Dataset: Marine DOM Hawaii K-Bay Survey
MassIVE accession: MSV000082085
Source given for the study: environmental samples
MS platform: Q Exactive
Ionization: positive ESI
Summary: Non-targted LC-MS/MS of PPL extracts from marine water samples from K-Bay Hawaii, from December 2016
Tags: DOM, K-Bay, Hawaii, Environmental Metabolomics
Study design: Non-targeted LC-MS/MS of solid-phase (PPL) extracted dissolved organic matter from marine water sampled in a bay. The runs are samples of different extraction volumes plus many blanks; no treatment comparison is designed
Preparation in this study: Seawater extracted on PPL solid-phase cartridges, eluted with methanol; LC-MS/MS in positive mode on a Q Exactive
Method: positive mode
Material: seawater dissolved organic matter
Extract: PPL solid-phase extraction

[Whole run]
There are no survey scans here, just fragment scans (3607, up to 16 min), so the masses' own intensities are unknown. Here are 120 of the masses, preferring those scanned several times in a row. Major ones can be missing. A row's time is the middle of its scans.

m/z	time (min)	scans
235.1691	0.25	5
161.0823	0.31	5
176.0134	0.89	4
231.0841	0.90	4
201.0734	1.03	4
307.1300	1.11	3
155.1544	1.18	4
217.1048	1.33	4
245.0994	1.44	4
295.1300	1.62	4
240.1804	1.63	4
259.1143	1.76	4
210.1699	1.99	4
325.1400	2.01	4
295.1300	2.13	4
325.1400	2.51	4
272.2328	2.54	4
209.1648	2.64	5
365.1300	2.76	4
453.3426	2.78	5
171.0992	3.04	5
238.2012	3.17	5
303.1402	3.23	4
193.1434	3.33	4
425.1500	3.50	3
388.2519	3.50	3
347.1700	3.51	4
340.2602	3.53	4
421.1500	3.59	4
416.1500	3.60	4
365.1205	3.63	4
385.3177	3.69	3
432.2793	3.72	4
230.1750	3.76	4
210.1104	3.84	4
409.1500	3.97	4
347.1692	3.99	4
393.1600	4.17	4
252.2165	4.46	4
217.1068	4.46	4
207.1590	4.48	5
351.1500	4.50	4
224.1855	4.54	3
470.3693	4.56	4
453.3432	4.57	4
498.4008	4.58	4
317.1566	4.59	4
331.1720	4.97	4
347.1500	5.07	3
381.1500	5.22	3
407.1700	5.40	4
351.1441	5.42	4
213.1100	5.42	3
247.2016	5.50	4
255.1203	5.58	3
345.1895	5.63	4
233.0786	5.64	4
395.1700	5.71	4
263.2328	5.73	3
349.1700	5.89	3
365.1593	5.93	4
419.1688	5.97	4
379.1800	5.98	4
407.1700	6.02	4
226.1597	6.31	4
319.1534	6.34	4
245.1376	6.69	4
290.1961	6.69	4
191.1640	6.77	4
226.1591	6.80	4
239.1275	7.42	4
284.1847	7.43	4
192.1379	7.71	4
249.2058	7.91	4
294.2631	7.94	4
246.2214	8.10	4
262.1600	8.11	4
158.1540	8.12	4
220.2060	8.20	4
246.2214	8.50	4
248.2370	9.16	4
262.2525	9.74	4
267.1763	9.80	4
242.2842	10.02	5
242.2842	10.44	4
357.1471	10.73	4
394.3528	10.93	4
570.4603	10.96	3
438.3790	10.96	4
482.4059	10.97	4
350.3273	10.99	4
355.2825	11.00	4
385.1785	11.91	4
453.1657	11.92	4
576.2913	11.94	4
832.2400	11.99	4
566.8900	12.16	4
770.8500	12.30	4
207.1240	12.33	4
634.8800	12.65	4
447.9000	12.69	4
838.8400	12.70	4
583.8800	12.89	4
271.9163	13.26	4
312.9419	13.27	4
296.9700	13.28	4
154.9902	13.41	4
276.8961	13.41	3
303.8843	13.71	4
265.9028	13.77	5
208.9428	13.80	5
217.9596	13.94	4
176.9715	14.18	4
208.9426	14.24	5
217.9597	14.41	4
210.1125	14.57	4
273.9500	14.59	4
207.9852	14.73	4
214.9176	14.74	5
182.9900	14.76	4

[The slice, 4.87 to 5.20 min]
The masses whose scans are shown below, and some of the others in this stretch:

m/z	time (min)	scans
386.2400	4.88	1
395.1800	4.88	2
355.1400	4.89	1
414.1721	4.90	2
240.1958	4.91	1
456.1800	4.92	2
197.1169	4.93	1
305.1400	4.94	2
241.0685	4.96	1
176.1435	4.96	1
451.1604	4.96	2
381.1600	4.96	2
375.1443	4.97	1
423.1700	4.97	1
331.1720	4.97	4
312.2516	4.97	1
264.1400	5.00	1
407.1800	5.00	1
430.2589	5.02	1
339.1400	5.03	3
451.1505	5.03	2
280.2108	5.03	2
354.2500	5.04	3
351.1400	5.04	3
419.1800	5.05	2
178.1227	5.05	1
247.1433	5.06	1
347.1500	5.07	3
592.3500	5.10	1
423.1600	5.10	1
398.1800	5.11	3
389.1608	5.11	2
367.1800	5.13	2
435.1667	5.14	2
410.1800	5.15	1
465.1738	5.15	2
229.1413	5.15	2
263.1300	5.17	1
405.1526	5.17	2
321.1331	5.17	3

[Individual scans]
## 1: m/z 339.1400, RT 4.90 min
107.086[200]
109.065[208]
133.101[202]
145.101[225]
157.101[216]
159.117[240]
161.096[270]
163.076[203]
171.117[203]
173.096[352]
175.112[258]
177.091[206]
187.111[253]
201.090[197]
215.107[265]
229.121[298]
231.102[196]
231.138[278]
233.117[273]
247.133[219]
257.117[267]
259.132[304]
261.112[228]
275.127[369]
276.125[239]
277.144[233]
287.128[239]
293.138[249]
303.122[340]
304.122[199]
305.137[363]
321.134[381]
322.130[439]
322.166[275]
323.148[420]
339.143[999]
Ion formula probably C15H24NaO7+. This spectrum alone may not be enough to confirm it.
Peak formulas, by exact mass:
  339.143 C15H24NaO7+ (precursor)
  293.138 C14H22NaO5+ (loss of CH2O2)
  275.127 C14H20NaO4+ (loss of CH2O2 + H2O)
  261.112 C15H17O4+
  259.132 C14H20NaO3+ (loss of CH4O4)
  247.133 C15H19O3+
  233.117 C14H17O3+
  231.102 C14H15O3+
  229.121 C13H18NaO2+ (loss of C2H6O5)
  215.107 C14H15O2+
  201.090 C13H13O2+
  187.111 C13H15O+
  177.091 C11H13O2+
  175.112 C12H15O+
  173.096 C12H13O+
  171.117 C13H15+
  163.076 C10H11O2+
  161.096 C11H13O+
  159.117 C12H15+
  157.101 C12H13+
  145.101 C11H13+
  133.101 C10H13+
  109.065 C7H9O+
  107.086 C8H11+

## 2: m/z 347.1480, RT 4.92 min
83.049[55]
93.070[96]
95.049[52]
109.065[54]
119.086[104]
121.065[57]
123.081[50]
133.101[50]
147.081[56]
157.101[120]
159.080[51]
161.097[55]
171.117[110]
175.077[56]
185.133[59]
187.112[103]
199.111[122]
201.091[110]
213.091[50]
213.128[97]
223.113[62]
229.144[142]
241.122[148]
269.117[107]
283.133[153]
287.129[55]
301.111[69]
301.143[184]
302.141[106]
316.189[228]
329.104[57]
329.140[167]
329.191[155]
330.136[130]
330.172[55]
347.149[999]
C19H23O6+; most likely C19H22O6 as [M+H]+. No structure assigned.
Peak formulas, by exact mass:
  347.149 C19H23O6+ (precursor)
  329.140 C19H21O5+ (loss of H2O)
  301.143 C18H21O4+ (loss of CH2O2)
  287.129 C17H19O4+ (loss of C2H4O2)
  283.133 C18H19O3+ (loss of CH2O2 + H2O)
  269.117 C17H17O3+ (loss of C2H6O3)
  241.122 C16H17O2+ (loss of C3H6O4)
  223.113 C16H15O+ (loss of C3H8O5)
  213.128 C15H17O+ (loss of C4H6O5)
  213.091 C14H13O2+ (loss of C5H10O4)
  201.091 C13H13O2+ (loss of C6H10O4)
  199.111 C14H15O+ (loss of C5H8O5)
  187.112 C13H15O+ (loss of C6H8O5)
  185.133 C14H17+ (loss of C5H6O6)
  175.077 C11H11O2+ (loss of C8H12O4)
  171.117 C13H15+ (loss of C6H8O6)
  161.097 C11H13O+ (loss of C8H10O5)
  159.080 C11H11O+ (loss of C8H12O5)
  157.101 C12H13+ (loss of C7H10O6)
  147.081 C10H11O+
  133.101 C10H13+
  123.081 C8H11O+
  121.065 C8H9O+
  119.086 C9H11+
  109.065 C7H9O+
  95.049 C6H7O+
  93.070 C7H9+
  83.049 C5H7O+

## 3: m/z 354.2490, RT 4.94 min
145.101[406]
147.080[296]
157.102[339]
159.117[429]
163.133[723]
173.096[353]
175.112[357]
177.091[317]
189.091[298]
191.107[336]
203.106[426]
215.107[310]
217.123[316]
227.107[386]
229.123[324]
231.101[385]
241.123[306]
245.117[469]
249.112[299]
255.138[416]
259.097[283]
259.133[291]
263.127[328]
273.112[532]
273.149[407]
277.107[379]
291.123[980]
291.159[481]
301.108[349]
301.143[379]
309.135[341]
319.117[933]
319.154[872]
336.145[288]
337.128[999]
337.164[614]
Low-mass fragments fit 163.133 C8H19O3+, 145.101 C11H13+.

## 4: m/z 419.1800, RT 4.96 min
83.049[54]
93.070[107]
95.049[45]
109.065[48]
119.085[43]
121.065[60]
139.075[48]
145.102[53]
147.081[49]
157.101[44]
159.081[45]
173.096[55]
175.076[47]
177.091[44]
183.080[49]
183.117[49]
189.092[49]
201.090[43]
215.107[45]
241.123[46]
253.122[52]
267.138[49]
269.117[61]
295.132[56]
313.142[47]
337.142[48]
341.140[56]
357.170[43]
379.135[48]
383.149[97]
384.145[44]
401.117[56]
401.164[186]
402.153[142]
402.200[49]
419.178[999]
Losses from the precursor: NH3 to 402.153, H2O + NH3 to 384.145. Low-mass fragments fit 157.101 C12H13+, 145.102 C11H13+, 119.085 C9H11+, 93.070 C7H9+.

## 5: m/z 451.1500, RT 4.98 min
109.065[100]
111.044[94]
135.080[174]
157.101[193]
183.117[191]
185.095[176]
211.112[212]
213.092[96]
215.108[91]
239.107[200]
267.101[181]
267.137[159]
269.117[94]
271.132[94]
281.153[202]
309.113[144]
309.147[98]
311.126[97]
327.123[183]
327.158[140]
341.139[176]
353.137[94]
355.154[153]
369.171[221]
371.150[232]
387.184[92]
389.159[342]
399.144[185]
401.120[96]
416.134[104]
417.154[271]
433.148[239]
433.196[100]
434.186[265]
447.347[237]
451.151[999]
Low-mass fragments fit 157.101 C12H13+.

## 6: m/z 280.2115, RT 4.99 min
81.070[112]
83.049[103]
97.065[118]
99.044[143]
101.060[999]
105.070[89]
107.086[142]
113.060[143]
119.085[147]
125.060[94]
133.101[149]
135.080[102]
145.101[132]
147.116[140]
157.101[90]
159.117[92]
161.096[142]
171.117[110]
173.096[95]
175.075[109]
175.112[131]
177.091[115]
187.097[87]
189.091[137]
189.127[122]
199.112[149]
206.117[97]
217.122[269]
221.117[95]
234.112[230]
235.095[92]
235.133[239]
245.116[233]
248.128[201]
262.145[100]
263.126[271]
Tentative formulas, best first: C13H30NO5+, score 0.09. Low-mass fragments fit 81.070 C6H9+.

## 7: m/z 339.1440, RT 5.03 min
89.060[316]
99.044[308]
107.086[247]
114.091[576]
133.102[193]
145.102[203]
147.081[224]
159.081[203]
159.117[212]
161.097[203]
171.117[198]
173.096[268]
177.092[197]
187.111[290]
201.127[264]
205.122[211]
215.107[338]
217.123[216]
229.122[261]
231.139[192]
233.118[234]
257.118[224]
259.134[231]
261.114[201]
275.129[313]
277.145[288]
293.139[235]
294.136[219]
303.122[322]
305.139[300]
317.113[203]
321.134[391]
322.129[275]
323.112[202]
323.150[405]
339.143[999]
C17H23O7+; most likely C17H22O7 as [M+H]+. No structure assigned.
Peak formulas, by exact mass:
  339.143 C17H23O7+ (precursor)
  323.112 C16H19O7+ (loss of CH4)
  321.134 C17H21O6+ (loss of H2O)
  303.122 C17H19O5+ (loss of 2 H2O)
  293.139 C16H21O5+ (loss of CH2O2)
  277.145 C16H21O4+ (loss of CH2O3)
  275.129 C16H19O4+ (loss of CH2O2 + H2O)
  259.134 C16H19O3+ (loss of CH4O4)
  257.118 C16H17O3+
  233.118 C14H17O3+ (loss of C3H6O4)
  231.139 C15H19O2+ (loss of C2H4O5)
  229.122 C15H17O2+ (loss of C2H6O5)
  217.123 C14H17O2+ (loss of C3H6O5)
  215.107 C14H15O2+ (loss of C3H8O5)
  205.122 C13H17O2+ (loss of C4H6O5)
  201.127 C14H17O+ (loss of C3H6O6)
  187.111 C13H15O+ (loss of C4H8O6)
  177.092 C11H13O2+ (loss of C6H10O5)
  173.096 C12H13O+ (loss of C5H10O6)
  171.117 C13H15+ (loss of C4H8O7)
  161.097 C11H13O+ (loss of C6H10O6)
  159.117 C12H15+ (loss of C5H8O7)
  159.081 C11H11O+ (loss of C6H12O6)
  147.081 C10H11O+ (loss of C7H12O6)
  145.102 C11H13+ (loss of C6H10O7)
  133.102 C10H13+
  107.086 C8H11+
  99.044 C5H7O2+
  89.060 C4H9O2+

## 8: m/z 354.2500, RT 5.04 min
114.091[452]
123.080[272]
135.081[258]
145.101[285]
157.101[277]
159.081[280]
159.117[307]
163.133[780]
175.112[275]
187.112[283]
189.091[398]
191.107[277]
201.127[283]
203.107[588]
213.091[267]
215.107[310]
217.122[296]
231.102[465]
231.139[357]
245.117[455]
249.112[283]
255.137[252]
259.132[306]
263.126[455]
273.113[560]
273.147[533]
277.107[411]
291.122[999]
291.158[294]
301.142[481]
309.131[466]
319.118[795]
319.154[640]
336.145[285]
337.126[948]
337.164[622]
Low-mass fragments fit 163.133 C8H19O3+, 159.117 C12H15+, 157.101 C12H13+, 145.101 C11H13+.

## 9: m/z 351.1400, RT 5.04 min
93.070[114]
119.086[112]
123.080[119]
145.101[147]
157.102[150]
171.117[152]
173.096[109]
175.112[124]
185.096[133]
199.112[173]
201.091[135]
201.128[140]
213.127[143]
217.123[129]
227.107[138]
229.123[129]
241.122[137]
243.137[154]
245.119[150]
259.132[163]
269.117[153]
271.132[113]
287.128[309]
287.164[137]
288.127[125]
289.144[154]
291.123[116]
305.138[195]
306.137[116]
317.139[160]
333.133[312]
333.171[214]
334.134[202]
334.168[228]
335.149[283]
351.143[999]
Likely metal adduct ion.

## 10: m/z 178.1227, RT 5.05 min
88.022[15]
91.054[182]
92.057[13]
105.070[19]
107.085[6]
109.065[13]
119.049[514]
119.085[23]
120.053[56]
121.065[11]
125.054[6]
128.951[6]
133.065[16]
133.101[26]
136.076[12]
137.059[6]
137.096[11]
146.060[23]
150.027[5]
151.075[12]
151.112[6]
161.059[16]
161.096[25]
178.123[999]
Ion formula C11H16NO+; adduct and structure open.
Peak formulas, by exact mass:
  178.123 C11H16NO+ (precursor)
  161.096 C11H13O+ (loss of NH3)
  133.101 C10H13+ (loss of CH3NO)
  119.085 C9H11+ (loss of C2H5NO)
  119.049 C8H7O+ (loss of C3H9N)
  91.054 C7H7+ (loss of C4H9NO)

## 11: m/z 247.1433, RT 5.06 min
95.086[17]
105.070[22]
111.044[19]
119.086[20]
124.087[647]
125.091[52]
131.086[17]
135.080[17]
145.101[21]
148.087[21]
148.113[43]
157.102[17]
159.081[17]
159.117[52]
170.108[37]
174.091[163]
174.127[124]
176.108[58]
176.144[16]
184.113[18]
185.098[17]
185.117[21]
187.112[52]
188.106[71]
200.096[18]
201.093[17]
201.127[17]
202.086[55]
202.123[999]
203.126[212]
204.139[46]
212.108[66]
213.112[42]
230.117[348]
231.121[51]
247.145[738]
Ion formula probably C14H19N2O2+. A better scan would help confirm this.
Peak formulas, by exact mass:
  247.145 C14H19N2O2+ (precursor)
  230.117 C14H16NO2+ (loss of NH3)
  212.108 C14H14NO+ (loss of H2O + NH3)
  204.139 C13H18NO+ (loss of HNCO)
  202.123 C13H16NO+ (loss of CH3NO)
  202.086 C12H12NO2+ (loss of C2H7N)
  188.106 C12H14NO+ (loss of C2H5NO)
  187.112 C13H15O+ (loss of CH4N2O)
  176.108 C11H14NO+ (loss of C3H5NO)
  174.127 C12H16N+ (loss of C2H3NO2)
  174.091 C11H12NO+ (loss of C3H7NO)
  159.117 C12H15+ (loss of C2H4N2O2)
  148.113 C10H14N+ (loss of C4H5NO2)

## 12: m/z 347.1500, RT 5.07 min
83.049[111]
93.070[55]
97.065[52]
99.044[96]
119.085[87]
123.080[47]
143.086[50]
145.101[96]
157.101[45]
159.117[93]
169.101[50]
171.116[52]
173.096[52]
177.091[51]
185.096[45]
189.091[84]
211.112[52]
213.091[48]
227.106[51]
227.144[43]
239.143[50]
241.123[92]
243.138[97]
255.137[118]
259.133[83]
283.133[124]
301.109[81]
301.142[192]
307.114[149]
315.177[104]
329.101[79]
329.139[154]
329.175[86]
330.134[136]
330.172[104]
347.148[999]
Ion formula probably C19H23O6+.
Peak formulas, by exact mass:
  347.148 C19H23O6+ (precursor)
  329.139 C19H21O5+ (loss of H2O)
  301.142 C18H21O4+ (loss of CH2O2)
  301.109 C17H17O5+ (loss of C2H6O)
  283.133 C18H19O3+ (loss of CH2O2 + H2O)
  259.133 C16H19O3+ (loss of C3H4O3)
  255.137 C17H19O2+ (loss of C2H4O4)
  243.138 C16H19O2+ (loss of C3H4O4)
  241.123 C16H17O2+ (loss of C3H6O4)
  239.143 C17H19O+ (loss of C2H4O5)
  227.144 C16H19O+ (loss of C3H4O5)
  227.106 C15H15O2+ (loss of C4H8O4)
  213.091 C14H13O2+ (loss of C5H10O4)
  211.112 C15H15O+ (loss of C4H8O5)
  189.091 C12H13O2+ (loss of C7H10O4)
  185.096 C13H13O+ (loss of C6H10O5)
  177.091 C11H13O2+ (loss of C8H10O4)
  173.096 C12H13O+ (loss of C7H10O5)
  171.116 C13H15+ (loss of C6H8O6)
  169.101 C13H13+ (loss of C6H10O6)
  159.117 C12H15+ (loss of C7H8O6)
  157.101 C12H13+ (loss of C7H10O6)
  145.101 C11H13+
  143.086 C11H11+
  123.080 C8H11O+
  119.085 C9H11+
  99.044 C5H7O2+
  97.065 C6H9O+
  93.070 C7H9+
  83.049 C5H7O+

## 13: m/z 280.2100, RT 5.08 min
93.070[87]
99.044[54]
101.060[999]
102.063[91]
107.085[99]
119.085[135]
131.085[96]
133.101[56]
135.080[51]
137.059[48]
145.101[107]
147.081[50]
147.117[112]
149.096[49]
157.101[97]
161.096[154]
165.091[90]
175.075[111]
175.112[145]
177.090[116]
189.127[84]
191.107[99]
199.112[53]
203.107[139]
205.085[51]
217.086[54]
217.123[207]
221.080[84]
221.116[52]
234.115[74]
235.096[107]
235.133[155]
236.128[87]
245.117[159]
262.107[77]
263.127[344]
Low-mass fragments fit 147.117 C11H15+, 133.101 C10H13+, 119.085 C9H11+, 107.085 C8H11+, 93.070 C7H9+.

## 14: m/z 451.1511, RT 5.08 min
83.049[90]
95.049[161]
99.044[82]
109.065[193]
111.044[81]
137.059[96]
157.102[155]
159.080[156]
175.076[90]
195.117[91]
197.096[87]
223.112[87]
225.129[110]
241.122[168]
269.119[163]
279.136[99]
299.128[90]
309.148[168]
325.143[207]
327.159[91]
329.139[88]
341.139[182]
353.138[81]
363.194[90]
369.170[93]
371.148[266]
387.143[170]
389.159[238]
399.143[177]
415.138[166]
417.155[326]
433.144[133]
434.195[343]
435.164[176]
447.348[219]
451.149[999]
Ion formula probably C23H28ClO7+.
Candidates, with the chance of each:
  5% chaetomugilin A, CC(O)C(C)C=CC1=CC2=C(Cl)C(=O)C3(C)OC4(O)C(C)C(C)OC(=O)C4C3C2=CO1 as [M+H]+
  5% CC(O)C(C)C=CC1=CC2=C(Cl)C(=O)C3(C)OC(O)(C(C)C(C)O)C(C(=O)O)C3C2=CO1 as [M+H-H2O]+
  90% none of these
Peak formulas, by exact mass:
  451.149 C23H28ClO7+ (precursor)
  433.144 C23H26ClO6+ (loss of H2O)
  389.159 C21H25O7+ (loss of C2H3Cl)
  387.143 C21H23O7+ (loss of C2H5Cl)
  371.148 C21H23O6+ (loss of C2H5ClO)
  369.170 C22H25O5+ (loss of CH3ClO2)
  341.139 C20H21O5+ (loss of C3H7ClO2)
  329.139 C19H21O5+ (loss of C4H7ClO2)
  327.159 C20H23O4+ (loss of C3H5ClO3)
  299.128 C18H19O4+ (loss of C5H9ClO3)
  269.119 C17H17O3+ (loss of C6H11ClO4)
  241.122 C16H17O2+
  223.112 C16H15O+
  197.096 C14H13O+
  195.117 C15H15+
  175.076 C11H11O2+
  159.080 C11H11O+
  157.102 C12H13+
  137.059 C8H9O2+
  111.044 C6H7O2+
  109.065 C7H9O+
  99.044 C5H7O2+
  95.049 C6H7O+
  83.049 C5H7O+

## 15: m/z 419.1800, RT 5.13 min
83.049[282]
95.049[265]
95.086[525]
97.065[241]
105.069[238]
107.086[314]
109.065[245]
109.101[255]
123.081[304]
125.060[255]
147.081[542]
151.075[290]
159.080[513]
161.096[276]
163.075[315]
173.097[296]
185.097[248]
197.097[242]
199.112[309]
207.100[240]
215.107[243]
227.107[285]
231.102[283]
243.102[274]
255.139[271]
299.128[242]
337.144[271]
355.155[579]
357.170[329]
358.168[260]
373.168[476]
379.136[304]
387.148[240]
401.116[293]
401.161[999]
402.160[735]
Low-mass fragments fit 109.101 C8H13+, 107.086 C8H11+, 105.069 C8H9+, 95.086 C7H11+.

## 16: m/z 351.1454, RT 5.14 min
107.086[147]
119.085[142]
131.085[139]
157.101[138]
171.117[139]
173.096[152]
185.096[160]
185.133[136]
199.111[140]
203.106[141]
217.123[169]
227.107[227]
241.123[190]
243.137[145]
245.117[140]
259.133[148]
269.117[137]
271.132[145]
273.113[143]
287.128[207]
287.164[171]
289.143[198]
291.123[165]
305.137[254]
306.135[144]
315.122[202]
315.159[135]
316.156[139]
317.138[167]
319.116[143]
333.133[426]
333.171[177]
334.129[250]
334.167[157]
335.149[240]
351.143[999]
C18H23O7+; most likely C18H22O7 as [M+H]+. No structure assigned.
Candidates for C18H22O7 [M+H]+, with the chance of each:
  10% CCc1oc(=O)cc2c1CC1OC(=O)C3(C)C(O)C(O)C(O)C2(C)C13
  90% none of these
Peak formulas, by exact mass:
  351.143 C18H23O7+ (precursor)
  333.133 C18H21O6+ (loss of H2O)
  319.116 C17H19O6+ (loss of CH4O)
  315.122 C18H19O5+ (loss of 2 H2O)
  305.137 C17H21O5+ (loss of CH2O2)
  291.123 C16H19O5+ (loss of C2H4O2)
  289.143 C17H21O4+ (loss of CH2O3)
  287.128 C17H19O4+ (loss of CH2O2 + H2O)
  273.113 C16H17O4+ (loss of C2H6O3)
  271.132 C17H19O3+ (loss of CH4O4)
  269.117 C17H17O3+
  259.133 C16H19O3+ (loss of C2H4O4)
  245.117 C15H17O3+ (loss of C3H6O4)
  243.137 C16H19O2+ (loss of C2H4O5)
  241.123 C16H17O2+ (loss of C2H6O5)
  227.107 C15H15O2+ (loss of C3H8O5)
  217.123 C14H17O2+ (loss of C4H6O5)
  203.106 C13H15O2+ (loss of C5H8O5)
  199.111 C14H15O+ (loss of C4H8O6)
  185.133 C14H17+ (loss of C4H6O7)
  185.096 C13H13O+ (loss of C5H10O6)
  173.096 C12H13O+ (loss of C6H10O6)
  171.117 C13H15+ (loss of C5H8O7)
  157.101 C12H13+ (loss of C6H10O7)
  131.085 C10H11+
  119.085 C9H11+
  107.086 C8H11+

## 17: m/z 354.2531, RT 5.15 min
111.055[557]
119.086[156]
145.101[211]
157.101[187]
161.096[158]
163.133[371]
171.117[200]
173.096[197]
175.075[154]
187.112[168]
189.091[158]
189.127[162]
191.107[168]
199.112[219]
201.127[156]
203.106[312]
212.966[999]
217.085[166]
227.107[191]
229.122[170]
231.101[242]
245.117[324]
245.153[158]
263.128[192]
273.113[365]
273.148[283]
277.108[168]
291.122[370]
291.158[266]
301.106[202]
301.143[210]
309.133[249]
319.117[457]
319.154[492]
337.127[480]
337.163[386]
Low-mass fragments fit 171.117 C13H15+, 163.133 C8H19O3+, 157.101 C12H13+, 145.101 C11H13+, 119.086 C9H11+, 111.055 C5H7N2O+.

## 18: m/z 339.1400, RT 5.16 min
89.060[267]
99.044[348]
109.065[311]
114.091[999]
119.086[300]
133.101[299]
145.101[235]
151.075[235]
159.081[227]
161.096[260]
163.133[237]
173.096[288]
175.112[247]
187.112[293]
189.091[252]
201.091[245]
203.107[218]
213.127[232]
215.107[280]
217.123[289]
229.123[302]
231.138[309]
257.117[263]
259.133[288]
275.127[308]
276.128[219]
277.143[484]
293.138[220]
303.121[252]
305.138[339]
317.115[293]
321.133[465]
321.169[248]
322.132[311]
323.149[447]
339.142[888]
Losses from the precursor: 2 H2O to 303.121. Low-mass fragments fit 163.133 C8H19O3+, 145.101 C11H13+, 133.101 C10H13+, 119.086 C9H11+, 89.060 C4H9O2+. Often a marker: 89.060 (polyethylene glycol unit); isomers are possible.

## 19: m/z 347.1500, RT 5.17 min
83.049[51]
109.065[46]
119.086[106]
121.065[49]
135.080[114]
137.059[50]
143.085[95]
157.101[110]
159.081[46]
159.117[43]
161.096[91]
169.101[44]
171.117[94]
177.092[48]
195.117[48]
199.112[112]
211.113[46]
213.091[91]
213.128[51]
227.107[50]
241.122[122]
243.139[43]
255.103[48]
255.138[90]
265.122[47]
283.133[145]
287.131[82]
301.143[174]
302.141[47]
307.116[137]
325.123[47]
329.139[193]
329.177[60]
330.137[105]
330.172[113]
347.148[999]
Ion formula probably C19H23O6+.
Peak formulas, by exact mass:
  347.148 C19H23O6+ (precursor)
  329.139 C19H21O5+ (loss of H2O)
  307.116 C16H19O6+ (loss of C3H4)
  301.143 C18H21O4+ (loss of CH2O2)
  283.133 C18H19O3+ (loss of CH2O2 + H2O)
  265.122 C18H17O2+
  255.138 C17H19O2+ (loss of C2H4O4)
  255.103 C16H15O3+ (loss of C3H8O3)
  243.139 C16H19O2+ (loss of C3H4O4)
  241.122 C16H17O2+ (loss of C3H6O4)
  227.107 C15H15O2+ (loss of C4H8O4)
  213.128 C15H17O+ (loss of C4H6O5)
  213.091 C14H13O2+ (loss of C5H10O4)
  211.113 C15H15O+ (loss of C4H8O5)
  199.112 C14H15O+ (loss of C5H8O5)
  195.117 C15H15+ (loss of C4H8O6)
  177.092 C11H13O2+ (loss of C8H10O4)
  171.117 C13H15+ (loss of C6H8O6)
  169.101 C13H13+ (loss of C6H10O6)
  161.096 C11H13O+ (loss of C8H10O5)
  159.117 C12H15+ (loss of C7H8O6)
  159.081 C11H11O+ (loss of C8H12O5)
  157.101 C12H13+ (loss of C7H10O6)
  143.085 C11H11+
  137.059 C8H9O2+
  135.080 C9H11O+
  121.065 C8H9O+
  119.086 C9H11+
  109.065 C7H9O+
  83.049 C5H7O+

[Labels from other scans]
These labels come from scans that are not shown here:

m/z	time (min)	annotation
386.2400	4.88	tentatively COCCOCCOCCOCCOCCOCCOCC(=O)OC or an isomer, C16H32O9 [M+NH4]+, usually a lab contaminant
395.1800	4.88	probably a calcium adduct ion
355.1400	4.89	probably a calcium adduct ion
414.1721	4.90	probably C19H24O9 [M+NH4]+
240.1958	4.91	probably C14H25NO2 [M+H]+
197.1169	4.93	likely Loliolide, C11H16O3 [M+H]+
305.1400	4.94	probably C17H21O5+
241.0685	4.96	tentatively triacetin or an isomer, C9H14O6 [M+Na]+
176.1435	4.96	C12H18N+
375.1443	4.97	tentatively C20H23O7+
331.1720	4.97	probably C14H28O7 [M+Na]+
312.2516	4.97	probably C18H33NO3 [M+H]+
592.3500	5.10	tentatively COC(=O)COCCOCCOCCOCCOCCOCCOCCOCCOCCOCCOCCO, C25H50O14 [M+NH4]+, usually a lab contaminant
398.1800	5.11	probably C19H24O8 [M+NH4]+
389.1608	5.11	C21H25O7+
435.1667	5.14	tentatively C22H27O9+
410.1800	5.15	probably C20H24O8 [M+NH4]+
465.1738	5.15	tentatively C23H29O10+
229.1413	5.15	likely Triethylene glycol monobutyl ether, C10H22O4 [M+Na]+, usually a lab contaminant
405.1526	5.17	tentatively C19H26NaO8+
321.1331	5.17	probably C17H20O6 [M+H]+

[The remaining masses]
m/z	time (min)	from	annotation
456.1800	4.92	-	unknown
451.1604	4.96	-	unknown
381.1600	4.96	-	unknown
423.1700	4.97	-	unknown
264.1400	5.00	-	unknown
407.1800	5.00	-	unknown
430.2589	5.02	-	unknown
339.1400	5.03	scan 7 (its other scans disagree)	probably C17H22O7 [M+H]+
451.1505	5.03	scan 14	tentatively C23H28ClO7+
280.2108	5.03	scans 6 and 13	unknown
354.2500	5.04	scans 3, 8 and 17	unknown
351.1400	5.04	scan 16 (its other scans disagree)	probably C18H22O7 [M+H]+
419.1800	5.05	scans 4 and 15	unknown
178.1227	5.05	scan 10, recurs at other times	C11H16NO+ (perhaps background, or a peak's tail)
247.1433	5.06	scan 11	tentatively C14H19N2O2+
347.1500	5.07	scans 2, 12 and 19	probably C19H22O6 [M+H]+
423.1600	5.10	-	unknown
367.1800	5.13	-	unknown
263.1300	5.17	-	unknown